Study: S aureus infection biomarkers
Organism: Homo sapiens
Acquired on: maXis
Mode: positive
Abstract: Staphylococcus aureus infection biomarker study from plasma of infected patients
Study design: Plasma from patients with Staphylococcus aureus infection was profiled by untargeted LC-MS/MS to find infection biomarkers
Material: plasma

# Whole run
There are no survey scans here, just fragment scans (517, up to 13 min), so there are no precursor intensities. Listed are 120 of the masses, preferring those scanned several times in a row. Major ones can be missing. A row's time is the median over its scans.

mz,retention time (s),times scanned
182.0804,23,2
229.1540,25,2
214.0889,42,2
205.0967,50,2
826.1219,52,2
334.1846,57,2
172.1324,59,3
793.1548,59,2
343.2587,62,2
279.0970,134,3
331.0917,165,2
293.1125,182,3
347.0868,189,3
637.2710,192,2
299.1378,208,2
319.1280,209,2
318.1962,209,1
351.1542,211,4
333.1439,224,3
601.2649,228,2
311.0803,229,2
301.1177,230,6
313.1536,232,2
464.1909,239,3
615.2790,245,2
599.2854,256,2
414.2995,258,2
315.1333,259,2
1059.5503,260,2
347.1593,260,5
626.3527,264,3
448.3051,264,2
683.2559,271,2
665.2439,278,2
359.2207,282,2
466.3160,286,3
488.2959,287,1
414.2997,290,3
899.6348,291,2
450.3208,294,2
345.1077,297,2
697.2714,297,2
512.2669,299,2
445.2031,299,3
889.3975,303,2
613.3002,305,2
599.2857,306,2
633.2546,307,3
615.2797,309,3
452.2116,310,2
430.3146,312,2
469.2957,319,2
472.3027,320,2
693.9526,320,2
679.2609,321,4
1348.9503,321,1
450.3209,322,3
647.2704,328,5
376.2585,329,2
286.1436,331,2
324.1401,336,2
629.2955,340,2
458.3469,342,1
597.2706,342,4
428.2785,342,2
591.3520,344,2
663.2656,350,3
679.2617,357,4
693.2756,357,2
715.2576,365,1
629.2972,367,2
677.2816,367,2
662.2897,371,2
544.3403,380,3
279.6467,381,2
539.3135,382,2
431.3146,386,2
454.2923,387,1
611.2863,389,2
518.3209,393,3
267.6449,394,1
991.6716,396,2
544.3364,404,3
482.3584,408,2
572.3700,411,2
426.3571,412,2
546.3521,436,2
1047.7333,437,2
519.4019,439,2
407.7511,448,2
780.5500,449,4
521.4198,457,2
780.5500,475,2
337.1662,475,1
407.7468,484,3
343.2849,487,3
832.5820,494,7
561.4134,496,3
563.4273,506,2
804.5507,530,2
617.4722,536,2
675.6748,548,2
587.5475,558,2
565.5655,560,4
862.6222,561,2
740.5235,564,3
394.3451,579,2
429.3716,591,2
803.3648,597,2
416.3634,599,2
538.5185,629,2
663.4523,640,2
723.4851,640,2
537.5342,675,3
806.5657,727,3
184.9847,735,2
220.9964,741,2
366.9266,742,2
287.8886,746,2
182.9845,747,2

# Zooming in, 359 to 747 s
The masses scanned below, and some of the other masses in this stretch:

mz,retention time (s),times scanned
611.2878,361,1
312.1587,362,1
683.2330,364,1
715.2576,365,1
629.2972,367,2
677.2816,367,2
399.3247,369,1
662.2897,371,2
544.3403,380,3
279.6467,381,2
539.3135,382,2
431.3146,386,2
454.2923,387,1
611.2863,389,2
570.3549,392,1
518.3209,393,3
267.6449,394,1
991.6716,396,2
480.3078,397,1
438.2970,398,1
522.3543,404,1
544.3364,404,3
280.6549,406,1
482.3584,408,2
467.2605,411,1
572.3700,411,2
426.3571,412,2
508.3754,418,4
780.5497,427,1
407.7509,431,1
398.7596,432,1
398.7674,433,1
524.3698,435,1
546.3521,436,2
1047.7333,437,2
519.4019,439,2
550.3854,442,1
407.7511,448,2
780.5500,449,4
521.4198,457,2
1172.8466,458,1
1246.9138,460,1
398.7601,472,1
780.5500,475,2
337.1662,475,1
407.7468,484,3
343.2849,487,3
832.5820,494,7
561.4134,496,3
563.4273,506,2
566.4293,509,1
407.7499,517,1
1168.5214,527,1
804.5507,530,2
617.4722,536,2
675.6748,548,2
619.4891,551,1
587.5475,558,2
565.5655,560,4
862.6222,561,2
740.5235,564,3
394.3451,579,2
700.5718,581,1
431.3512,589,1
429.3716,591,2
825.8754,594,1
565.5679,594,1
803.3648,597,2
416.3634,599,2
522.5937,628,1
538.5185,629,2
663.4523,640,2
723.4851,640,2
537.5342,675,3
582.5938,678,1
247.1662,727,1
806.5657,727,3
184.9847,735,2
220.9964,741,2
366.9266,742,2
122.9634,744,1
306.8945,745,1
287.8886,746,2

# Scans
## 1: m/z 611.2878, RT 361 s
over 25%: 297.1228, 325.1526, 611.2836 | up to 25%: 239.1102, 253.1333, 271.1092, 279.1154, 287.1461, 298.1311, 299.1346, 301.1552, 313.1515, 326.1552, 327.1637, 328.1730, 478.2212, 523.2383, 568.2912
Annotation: Assigned ions: 325.1526 C19H21N2O3+, 299.1346 C12H19N4O5+, 298.1311 C20H16N3+, 297.1228 C17H17N2O3+. Best ion formula, uncertain: C35H39N4O6+.
Ranked candidates for C35H38N4O6 [M+H]+: 7% C=CC1=C(C)C(C=c2[nH]c(=Cc3[nH]c(C=C4NC(=O)C(C)=C4C=C)c(C)c3CCC(=O)OCC)c(CCC(=O)O)c2C)=NC1=O (in silico) | 6% C=CC1=C(C)C(O)=NC1=Cc1[nH]c(C=C2N=C(C=C3N=C(O)C(C=C)=C3C)C(C)=C2CCC(=O)OC)c(CCC(=O)OC)c1C | 3% C=CC1=C(C)C(=Cc2[nH]c(C=c3[nH]c(=CC4=NC(=O)C(C)=C4C=C)c(C)c3CCC(=O)O)c(CCC(=O)OCC)c2C)NC1=O (in silico) | 84% other

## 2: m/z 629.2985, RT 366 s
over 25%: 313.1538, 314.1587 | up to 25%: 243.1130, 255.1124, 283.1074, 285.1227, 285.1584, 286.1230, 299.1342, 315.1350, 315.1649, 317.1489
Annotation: Assigned ions: 317.1489 C17H21N2O4+, 313.1538 C18H21N2O3+, 285.1227 C16H17N2O3+. Best ion formula, uncertain: C35H41N4O7+.

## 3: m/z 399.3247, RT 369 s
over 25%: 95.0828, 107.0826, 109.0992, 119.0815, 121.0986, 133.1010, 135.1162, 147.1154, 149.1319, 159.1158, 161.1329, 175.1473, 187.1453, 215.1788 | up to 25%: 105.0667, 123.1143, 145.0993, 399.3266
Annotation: Best ion formula, uncertain: C27H43O2+. This scan alone may not settle the call.

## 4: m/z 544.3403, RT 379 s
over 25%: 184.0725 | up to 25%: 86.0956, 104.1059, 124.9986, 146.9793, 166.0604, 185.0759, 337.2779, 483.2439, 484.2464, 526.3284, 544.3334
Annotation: Peaks explained: 184.0725 C5H15NO4P+, 104.1059 C5H14NO+. Likely the lipid LPC 20:4 (C28H50NO7P, [M+H]+).

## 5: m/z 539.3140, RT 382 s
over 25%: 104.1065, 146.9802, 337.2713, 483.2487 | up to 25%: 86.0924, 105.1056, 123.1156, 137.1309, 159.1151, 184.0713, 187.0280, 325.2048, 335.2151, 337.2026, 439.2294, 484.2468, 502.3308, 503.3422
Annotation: Neutral losses: C4H8 to 483.2487. Low-mass fragments fit 104.1065 C5H14NO+. Candidate ion formulas, none certain: C28H47N2O6S+, score 0.21. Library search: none.

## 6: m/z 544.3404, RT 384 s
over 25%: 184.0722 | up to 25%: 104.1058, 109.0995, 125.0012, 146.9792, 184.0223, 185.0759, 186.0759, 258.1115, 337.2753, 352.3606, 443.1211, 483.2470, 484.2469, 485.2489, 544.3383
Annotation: Assigned product ions: 184.0722 C5H15NO4P+, 104.1058 C5H14NO+. Likely the lipid LPC 20:4 (C28H50NO7P, [M+H]+).

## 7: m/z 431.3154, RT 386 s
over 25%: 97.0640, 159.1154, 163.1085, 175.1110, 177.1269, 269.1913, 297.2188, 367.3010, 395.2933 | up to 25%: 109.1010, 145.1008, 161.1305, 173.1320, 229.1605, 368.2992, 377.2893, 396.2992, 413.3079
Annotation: Neutral losses: 2 H2O to 395.2933. Fragments: 395.2933 C27H39O2+, 177.1269 C12H17O+, 175.1110 C12H15O+, 97.0640 C6H9O+. [M+H]+ of C27H42O4, probably CC(CCCC(C)C1CCC2C3C(O)CC4=CC(=O)CCC4(C)C3CCC12C)C(=O)O.
Ranked candidates for C27H42O4 [M+H]+: 81% CC(CCCC(C)C1CCC2C3C(O)CC4=CC(=O)CCC4(C)C3CCC12C)C(=O)O | 7% CC(CCCC(C)C1CCC2C3CCC4=CC(=O)C(O)CC4(C)C3CCC12C)C(=O)O | 12% other

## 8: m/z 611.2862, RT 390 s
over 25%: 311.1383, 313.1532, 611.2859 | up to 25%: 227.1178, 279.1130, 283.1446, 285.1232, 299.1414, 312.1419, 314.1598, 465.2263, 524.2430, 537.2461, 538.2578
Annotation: Fragment formulas: 314.1598 C15H24NO6+, 313.1532 C18H21N2O3+, 311.1383 C18H19N2O3+, 279.1130 C17H15N2O2+. C35H39N4O6+; most likely C35H38N4O6 as [M+H]+. No structure assigned.

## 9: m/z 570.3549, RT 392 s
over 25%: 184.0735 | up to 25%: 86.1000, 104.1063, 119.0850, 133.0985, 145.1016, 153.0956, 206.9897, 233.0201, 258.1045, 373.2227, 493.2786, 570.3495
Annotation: Peaks explained: 184.0735 C5H15NO4P+, 104.1063 C5H14NO+. LPC 22:5, C30H52NO7P, [M+H]+; lysophosphatidylcholine by its class-specific fragments. Double-bond position and branching are not determined.

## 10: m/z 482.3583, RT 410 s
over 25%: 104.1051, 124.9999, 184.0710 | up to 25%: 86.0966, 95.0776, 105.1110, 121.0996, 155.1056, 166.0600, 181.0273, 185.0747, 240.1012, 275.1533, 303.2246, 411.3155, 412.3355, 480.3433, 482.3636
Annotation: Ion formula C24H53NO6P+; adduct and structure open. This scan alone may not settle the call. Much of the strong signal is not assigned to this ion.

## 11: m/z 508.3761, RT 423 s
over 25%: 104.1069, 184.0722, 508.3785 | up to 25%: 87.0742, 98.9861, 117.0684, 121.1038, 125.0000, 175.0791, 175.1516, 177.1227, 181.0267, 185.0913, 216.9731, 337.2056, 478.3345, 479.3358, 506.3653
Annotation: Fragments: 184.0722 C5H15NO4P+, 125.0000 C2H6O4P+, 104.1069 C5H14NO+. C26H55NO6P+; most likely C26H54NO6P as [M+H]+. No structure assigned.

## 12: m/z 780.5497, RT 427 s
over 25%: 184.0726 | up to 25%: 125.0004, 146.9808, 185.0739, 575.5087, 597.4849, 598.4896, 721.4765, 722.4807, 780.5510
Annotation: Fragments: 721.4765 C39H71NaO8P+, 146.9808 C2H5NaO4P+. Best ion formula, uncertain: C42H80NNaO8P+. Class: Glycerophospholipids.

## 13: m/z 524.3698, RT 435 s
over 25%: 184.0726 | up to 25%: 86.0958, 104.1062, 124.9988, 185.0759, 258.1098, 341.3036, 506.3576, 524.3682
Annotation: Assigned product ions: 184.0726 C5H15NO4P+, 104.1062 C5H14NO+. Level 3: LPC 18:0 | C26H54NO7P | [M+H]+. Branching and the place of the chain on the backbone are not determined.

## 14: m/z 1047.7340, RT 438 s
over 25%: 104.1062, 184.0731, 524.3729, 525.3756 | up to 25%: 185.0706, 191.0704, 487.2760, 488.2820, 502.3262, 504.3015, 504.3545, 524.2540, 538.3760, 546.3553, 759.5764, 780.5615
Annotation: Elutes with scan 13, and together they fit one molecule, C26H54NO7P, as [M+H]+ there and [2M+H]+ here. The ion is then C52H109N2O14P2+.

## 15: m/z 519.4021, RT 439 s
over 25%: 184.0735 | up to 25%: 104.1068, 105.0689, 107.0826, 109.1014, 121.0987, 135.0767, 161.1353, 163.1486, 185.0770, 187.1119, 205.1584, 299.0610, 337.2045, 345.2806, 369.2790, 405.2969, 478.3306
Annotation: Low-mass fragments fit 109.1014 C8H13+, 105.0689 C8H9+, 104.1068 C5H14NO+. No confident formula. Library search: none.

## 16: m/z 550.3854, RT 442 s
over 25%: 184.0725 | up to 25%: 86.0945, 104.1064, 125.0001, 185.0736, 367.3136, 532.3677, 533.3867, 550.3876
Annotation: lysophosphatidylcholine; LPC 20:1; C28H56NO7P; [M+H]+. Double-bond position and branching are not determined.

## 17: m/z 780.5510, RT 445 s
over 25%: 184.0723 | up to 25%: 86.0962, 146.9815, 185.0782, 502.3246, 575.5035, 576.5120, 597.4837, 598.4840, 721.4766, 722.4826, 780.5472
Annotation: Peaks explained: 721.4766 C39H71NaO8P+, 146.9815 C2H5NaO4P+. Best ion formula, uncertain: C42H80NNaO8P+.

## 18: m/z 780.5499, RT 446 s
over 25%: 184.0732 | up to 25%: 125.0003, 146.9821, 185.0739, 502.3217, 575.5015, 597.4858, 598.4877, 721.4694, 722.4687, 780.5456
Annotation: Best ion formula, uncertain: C42H80NNaO8P+. Class: Glycerophospholipids.

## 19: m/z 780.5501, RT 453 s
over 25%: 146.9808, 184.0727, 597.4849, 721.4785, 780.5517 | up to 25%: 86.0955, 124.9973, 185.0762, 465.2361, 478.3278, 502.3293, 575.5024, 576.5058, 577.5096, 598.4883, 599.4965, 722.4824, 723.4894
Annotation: Neutral losses: C3H9N to 721.4785. Fragments: 723.4894 C39H73NaO8P+, 721.4785 C39H71NaO8P+, 599.4965 C37H68NaO4+, 575.5024 C37H67O4+, 146.9808 C2H5NaO4P+. Best ion formula, uncertain: C42H80NNaO8P+.

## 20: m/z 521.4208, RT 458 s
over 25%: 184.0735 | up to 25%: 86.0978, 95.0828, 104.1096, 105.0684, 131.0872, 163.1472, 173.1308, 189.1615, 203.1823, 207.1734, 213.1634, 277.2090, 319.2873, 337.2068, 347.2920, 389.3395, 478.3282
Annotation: Low-mass fragments fit 163.1472 C12H19+. No confident formula. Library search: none.

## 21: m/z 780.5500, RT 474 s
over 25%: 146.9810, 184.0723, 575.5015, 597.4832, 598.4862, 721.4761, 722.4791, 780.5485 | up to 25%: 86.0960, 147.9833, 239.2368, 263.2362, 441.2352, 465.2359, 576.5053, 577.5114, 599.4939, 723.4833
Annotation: Neutral losses: C3H9N to 721.4761. C42H80NNaO8P+; most likely C42H80NO8P as [M+Na]+. No structure assigned.

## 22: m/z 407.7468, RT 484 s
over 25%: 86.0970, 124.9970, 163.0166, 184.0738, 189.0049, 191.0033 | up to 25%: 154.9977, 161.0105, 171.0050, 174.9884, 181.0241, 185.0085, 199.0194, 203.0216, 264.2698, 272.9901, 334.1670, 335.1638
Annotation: Low-mass fragments fit 86.0970 C5H12N+. No confident formula. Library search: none.

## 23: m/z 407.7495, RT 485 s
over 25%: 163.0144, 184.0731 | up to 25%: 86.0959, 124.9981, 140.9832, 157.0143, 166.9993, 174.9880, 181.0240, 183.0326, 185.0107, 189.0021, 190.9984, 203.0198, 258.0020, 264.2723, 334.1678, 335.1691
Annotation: Low-mass fragments fit 86.0959 C5H12N+. No confident formula. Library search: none.

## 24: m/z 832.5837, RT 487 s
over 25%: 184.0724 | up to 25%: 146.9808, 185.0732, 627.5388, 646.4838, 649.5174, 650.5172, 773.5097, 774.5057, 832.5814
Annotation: Fragments: 773.5097 C43H75NaO8P+, 146.9808 C2H5NaO4P+. Best ion formula, uncertain: C46H84NNaO8P+.

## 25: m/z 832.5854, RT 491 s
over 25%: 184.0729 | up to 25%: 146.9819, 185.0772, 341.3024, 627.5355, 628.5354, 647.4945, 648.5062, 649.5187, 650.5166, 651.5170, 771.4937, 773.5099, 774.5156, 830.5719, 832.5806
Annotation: Neutral losses: C3H9N to 773.5099. Fragments: 649.5187 C43H69O4+, 146.9819 C2H5NaO4P+. Best ion formula, uncertain: C46H84NNaO8P+.

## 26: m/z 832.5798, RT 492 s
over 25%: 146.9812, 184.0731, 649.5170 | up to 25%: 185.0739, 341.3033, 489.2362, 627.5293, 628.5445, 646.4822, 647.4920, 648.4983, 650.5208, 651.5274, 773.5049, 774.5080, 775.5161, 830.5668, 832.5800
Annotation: Neutral losses: C3H9N to 773.5049. Fragment formulas: 773.5049 C43H75NaO8P+, 146.9812 C2H5NaO4P+. Best ion formula, uncertain: C46H84NNaO8P+.

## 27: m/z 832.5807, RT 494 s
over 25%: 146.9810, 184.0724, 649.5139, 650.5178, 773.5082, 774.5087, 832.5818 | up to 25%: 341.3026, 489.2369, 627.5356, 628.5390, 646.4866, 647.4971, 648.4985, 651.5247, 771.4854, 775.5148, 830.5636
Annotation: Neutral losses: C3H9N to 773.5082. Fragment formulas: 773.5082 C43H75NaO8P+, 489.2369 C25H39NaO6P+, 341.3026 C21H41O3+, 146.9810 C2H5NaO4P+. Best ion formula, uncertain: C46H84NNaO8P+.

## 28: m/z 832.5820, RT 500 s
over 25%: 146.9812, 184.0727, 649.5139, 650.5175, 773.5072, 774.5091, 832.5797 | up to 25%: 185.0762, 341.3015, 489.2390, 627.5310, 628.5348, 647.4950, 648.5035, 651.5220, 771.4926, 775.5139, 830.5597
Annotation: Neutral losses: C3H9N to 773.5072. Assigned product ions: 773.5072 C43H75NaO8P+, 648.5035 C37H72NNaO4P+, 341.3015 C21H41O3+, 146.9812 C2H5NaO4P+. Best ion formula, uncertain: C46H84NNaO8P+.

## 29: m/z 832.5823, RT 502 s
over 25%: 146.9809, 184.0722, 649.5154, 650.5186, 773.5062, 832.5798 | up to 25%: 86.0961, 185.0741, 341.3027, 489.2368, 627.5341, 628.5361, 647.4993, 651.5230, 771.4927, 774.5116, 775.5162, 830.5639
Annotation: Neutral losses: C3H9N to 773.5062. Assigned product ions: 773.5062 C43H75NaO8P+, 146.9809 C2H5NaO4P+. Best ion formula, uncertain: C46H84NNaO8P+.

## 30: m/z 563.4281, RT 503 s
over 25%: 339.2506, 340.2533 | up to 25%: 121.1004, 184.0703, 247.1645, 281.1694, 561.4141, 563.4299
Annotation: Best ion formula, uncertain: C32H60NaO6+.

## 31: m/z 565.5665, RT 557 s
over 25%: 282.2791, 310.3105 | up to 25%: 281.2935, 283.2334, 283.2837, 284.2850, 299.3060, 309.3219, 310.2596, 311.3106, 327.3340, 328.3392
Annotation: Fragments: 310.3105 C20H40NO+, 282.2791 C18H36NO+. Likely N-[2-(hexadecanoylamino)ethyl]octadecanamide, CCCCCCCCCCCCCCCCCC(=O)NCCNC(=O)CCCCCCCCCCCCCCC or a close isomer (C36H72N2O2, [M+H]+).

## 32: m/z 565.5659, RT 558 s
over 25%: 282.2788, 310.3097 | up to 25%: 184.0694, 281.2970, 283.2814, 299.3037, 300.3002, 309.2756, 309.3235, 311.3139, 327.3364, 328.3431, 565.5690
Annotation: Assigned ions: 310.3097 C20H40NO+, 282.2788 C18H36NO+. Likely N-[2-(hexadecanoylamino)ethyl]octadecanamide, CCCCCCCCCCCCCCCCCC(=O)NCCNC(=O)CCCCCCCCCCCCCCC or a close isomer (C36H72N2O2, [M+H]+). Class: Fatty Acyls.

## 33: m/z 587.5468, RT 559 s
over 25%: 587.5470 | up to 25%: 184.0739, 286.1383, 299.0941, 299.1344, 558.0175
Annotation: Appears at about the same time as scan 31, and the two masses fit one molecule, C36H72N2O2, as [M+H]+ there and [M+Na]+ here. The ion is then C36H72N2NaO2+.

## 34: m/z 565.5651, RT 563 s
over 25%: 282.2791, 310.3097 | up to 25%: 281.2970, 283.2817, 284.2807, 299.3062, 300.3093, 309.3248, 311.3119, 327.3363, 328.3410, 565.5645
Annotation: Assigned ions: 310.3097 C20H40NO+, 282.2791 C18H36NO+. Likely N-[2-(hexadecanoylamino)ethyl]octadecanamide, CCCCCCCCCCCCCCCCCC(=O)NCCNC(=O)CCCCCCCCCCCCCCC or a close isomer (C36H72N2O2, [M+H]+).

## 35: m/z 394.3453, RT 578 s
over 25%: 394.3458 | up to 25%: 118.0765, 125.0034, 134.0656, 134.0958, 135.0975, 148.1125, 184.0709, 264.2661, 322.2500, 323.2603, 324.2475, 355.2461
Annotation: Fragments: 322.2500 C23H32N+, 264.2661 C18H34N+, 134.0958 C9H12N+. Tentatively DODPA, CC(C)(C)CC(C)(C)c1ccc(Nc2ccc(C(C)(C)CC(C)(C)C)cc2)cc1 (C28H43N, [M+H]+).
Ranked candidates for C28H43N [M+H]+: 69% DODPA, CC(C)(C)CC(C)(C)c1ccc(Nc2ccc(C(C)(C)CC(C)(C)C)cc2)cc1 | 12% CCCCCC(C)(C)c1ccc(Nc2ccc(C(C)(C)CCCCC)cc2)cc1 | 4% CCC(C)(C)C(C)(C)c1ccc(Nc2ccc(C(C)(C)C(C)(C)CC)cc2)cc1 | 15% other

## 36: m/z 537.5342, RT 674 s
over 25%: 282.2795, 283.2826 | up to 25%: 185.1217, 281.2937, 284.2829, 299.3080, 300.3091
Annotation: Tentatively N-[2-(hexadecanoylamino)ethyl]hexadecanamide, CCCCCCCCCCCCCCCC(=O)NCCNC(=O)CCCCCCCCCCCCCCC or a related isomer (C34H68N2O2, [M+H]+). This scan alone may not settle the call.

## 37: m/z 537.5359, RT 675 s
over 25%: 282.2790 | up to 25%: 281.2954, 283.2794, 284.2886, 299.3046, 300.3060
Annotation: Fragments: 299.3046 C18H39N2O+, 282.2790 C18H36NO+, 281.2954 C18H37N2+. Tentatively N-[2-(hexadecanoylamino)ethyl]hexadecanamide, CCCCCCCCCCCCCCCC(=O)NCCNC(=O)CCCCCCCCCCCCCCC or a related isomer (C34H68N2O2, [M+H]+).

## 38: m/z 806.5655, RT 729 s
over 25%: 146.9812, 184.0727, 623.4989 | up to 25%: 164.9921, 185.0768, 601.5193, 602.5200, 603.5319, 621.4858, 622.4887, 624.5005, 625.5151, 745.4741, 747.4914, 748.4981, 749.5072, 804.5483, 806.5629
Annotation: Fragments: 749.5072 C43H74O8P+, 747.4914 C43H72O8P+, 184.0727 C5H15NO4P+. C46H81NO8P+; most likely C46H80NO8P as [M+H]+. No structure assigned.

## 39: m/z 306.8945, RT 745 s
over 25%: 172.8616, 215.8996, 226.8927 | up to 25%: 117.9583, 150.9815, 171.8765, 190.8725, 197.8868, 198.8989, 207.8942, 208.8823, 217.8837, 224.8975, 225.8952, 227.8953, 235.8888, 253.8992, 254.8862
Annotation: Reads as inorganic or metal-containing ion. This scan alone may not settle the call.

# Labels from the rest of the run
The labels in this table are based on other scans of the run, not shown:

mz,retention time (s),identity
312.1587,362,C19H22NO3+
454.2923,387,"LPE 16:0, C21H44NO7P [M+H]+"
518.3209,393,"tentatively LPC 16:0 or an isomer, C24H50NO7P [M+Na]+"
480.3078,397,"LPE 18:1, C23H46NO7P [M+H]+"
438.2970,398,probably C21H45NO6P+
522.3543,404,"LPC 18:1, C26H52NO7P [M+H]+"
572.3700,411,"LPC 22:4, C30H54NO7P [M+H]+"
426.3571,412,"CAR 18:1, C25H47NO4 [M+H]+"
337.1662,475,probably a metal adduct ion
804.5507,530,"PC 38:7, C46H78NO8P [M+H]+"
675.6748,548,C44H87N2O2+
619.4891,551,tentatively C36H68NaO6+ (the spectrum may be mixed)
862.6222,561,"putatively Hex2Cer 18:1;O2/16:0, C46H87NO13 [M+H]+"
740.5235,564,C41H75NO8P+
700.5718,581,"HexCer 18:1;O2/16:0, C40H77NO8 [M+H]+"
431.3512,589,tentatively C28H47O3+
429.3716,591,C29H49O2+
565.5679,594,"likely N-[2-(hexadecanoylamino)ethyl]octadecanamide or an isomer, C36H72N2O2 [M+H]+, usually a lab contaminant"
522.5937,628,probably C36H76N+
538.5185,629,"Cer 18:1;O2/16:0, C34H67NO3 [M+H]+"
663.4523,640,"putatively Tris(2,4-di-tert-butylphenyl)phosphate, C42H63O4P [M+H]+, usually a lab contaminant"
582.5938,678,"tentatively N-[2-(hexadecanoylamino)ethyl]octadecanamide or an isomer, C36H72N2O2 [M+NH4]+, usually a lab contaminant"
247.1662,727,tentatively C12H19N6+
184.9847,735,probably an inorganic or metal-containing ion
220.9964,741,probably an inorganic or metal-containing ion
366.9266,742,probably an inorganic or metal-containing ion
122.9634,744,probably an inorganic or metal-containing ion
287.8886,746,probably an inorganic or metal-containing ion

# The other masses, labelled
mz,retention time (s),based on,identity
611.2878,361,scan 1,tentatively C35H39N4O6+
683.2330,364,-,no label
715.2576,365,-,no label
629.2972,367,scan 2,tentatively C35H41N4O7+
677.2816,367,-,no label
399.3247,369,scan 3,tentatively C27H43O2+
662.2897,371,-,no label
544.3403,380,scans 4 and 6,"likely LPC 20:4, C28H50NO7P [M+H]+"
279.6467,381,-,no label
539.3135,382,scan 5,no label
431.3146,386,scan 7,"likely CC(CCCC(C)C1CCC2C3C(O)CC4=CC(=O)CCC4(C)C3CCC12C)C(=O)O, C27H42O4 [M+H]+"
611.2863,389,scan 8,probably C35H38N4O6 [M+H]+
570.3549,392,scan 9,"LPC 22:5, C30H52NO7P [M+H]+"
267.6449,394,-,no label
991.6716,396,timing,probably [2M+H]+ of the molecule that gives 518.3209 (tentatively LPC 16:0 or an isomer)
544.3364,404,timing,probably [M+Na]+ of the molecule that gives 522.3543 (LPC 18:1)
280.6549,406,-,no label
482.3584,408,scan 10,probably C24H53NO6P+ (the spectrum may be mixed)
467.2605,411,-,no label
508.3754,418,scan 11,probably C26H54NO6P [M+H]+
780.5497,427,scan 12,tentatively C42H80NNaO8P+
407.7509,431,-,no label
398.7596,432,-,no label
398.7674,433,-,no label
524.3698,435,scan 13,"LPC 18:0, C26H54NO7P [M+H]+"
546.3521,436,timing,probably [M+Na]+ of the molecule that gives 524.3698 (LPC 18:0)
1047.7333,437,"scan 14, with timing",probably [2M+H]+ of the molecule that gives 524.3698 (LPC 18:0)
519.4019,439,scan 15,no label
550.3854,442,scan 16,"LPC 20:1, C28H56NO7P [M+H]+"
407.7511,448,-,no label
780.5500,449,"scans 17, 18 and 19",tentatively C42H80NNaO8P+
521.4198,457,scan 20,no label
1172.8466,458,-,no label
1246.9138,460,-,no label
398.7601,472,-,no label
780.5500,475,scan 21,probably C42H80NO8P [M+Na]+
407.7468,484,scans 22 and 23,no label
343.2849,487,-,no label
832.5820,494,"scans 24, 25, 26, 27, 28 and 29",tentatively C46H84NNaO8P+
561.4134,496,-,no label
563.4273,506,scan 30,tentatively C32H60NaO6+
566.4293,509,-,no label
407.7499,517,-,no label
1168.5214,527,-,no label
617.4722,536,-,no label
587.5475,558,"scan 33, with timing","probably [M+Na]+ of the molecule that gives 565.5655 (likely N-[2-(hexadecanoylamino)ethyl]octadecanamide or an isomer), usually a lab contaminant"
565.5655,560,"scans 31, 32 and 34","likely N-[2-(hexadecanoylamino)ethyl]octadecanamide or an isomer, C36H72N2O2 [M+H]+, usually a lab contaminant"
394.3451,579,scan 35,"tentatively DODPA, C28H43N [M+H]+, usually a lab contaminant"
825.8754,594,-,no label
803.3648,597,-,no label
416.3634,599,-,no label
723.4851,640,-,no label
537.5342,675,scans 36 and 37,"tentatively N-[2-(hexadecanoylamino)ethyl]hexadecanamide or an isomer, C34H68N2O2 [M+H]+, usually a lab contaminant"
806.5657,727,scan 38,probably C46H80NO8P [M+H]+
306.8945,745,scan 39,probably an inorganic or metal-containing ion

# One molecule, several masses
- At 393 s, 2 masses probably come from one molecule, tentatively LPC 16:0 or an isomer (C24H50NO7P): 518.3209 [M+Na]+ and 991.6716 [2M+H]+.
- At 404 s, 2 masses probably come from one molecule, LPC 18:1 (C26H52NO7P): 522.3543 [M+H]+ and 544.3364 [M+Na]+.
- At 435 s, 3 masses probably come from one molecule, LPC 18:0 (C26H54NO7P): 524.3698 [M+H]+, 546.3521 [M+Na]+ and 1047.7333 [2M+H]+.
- At 560 s, 2 masses probably come from one molecule, likely N-[2-(hexadecanoylamino)ethyl]octadecanamide or an isomer (C36H72N2O2), usually a lab contaminant: 565.5655 [M+H]+ and 587.5475 [M+Na]+.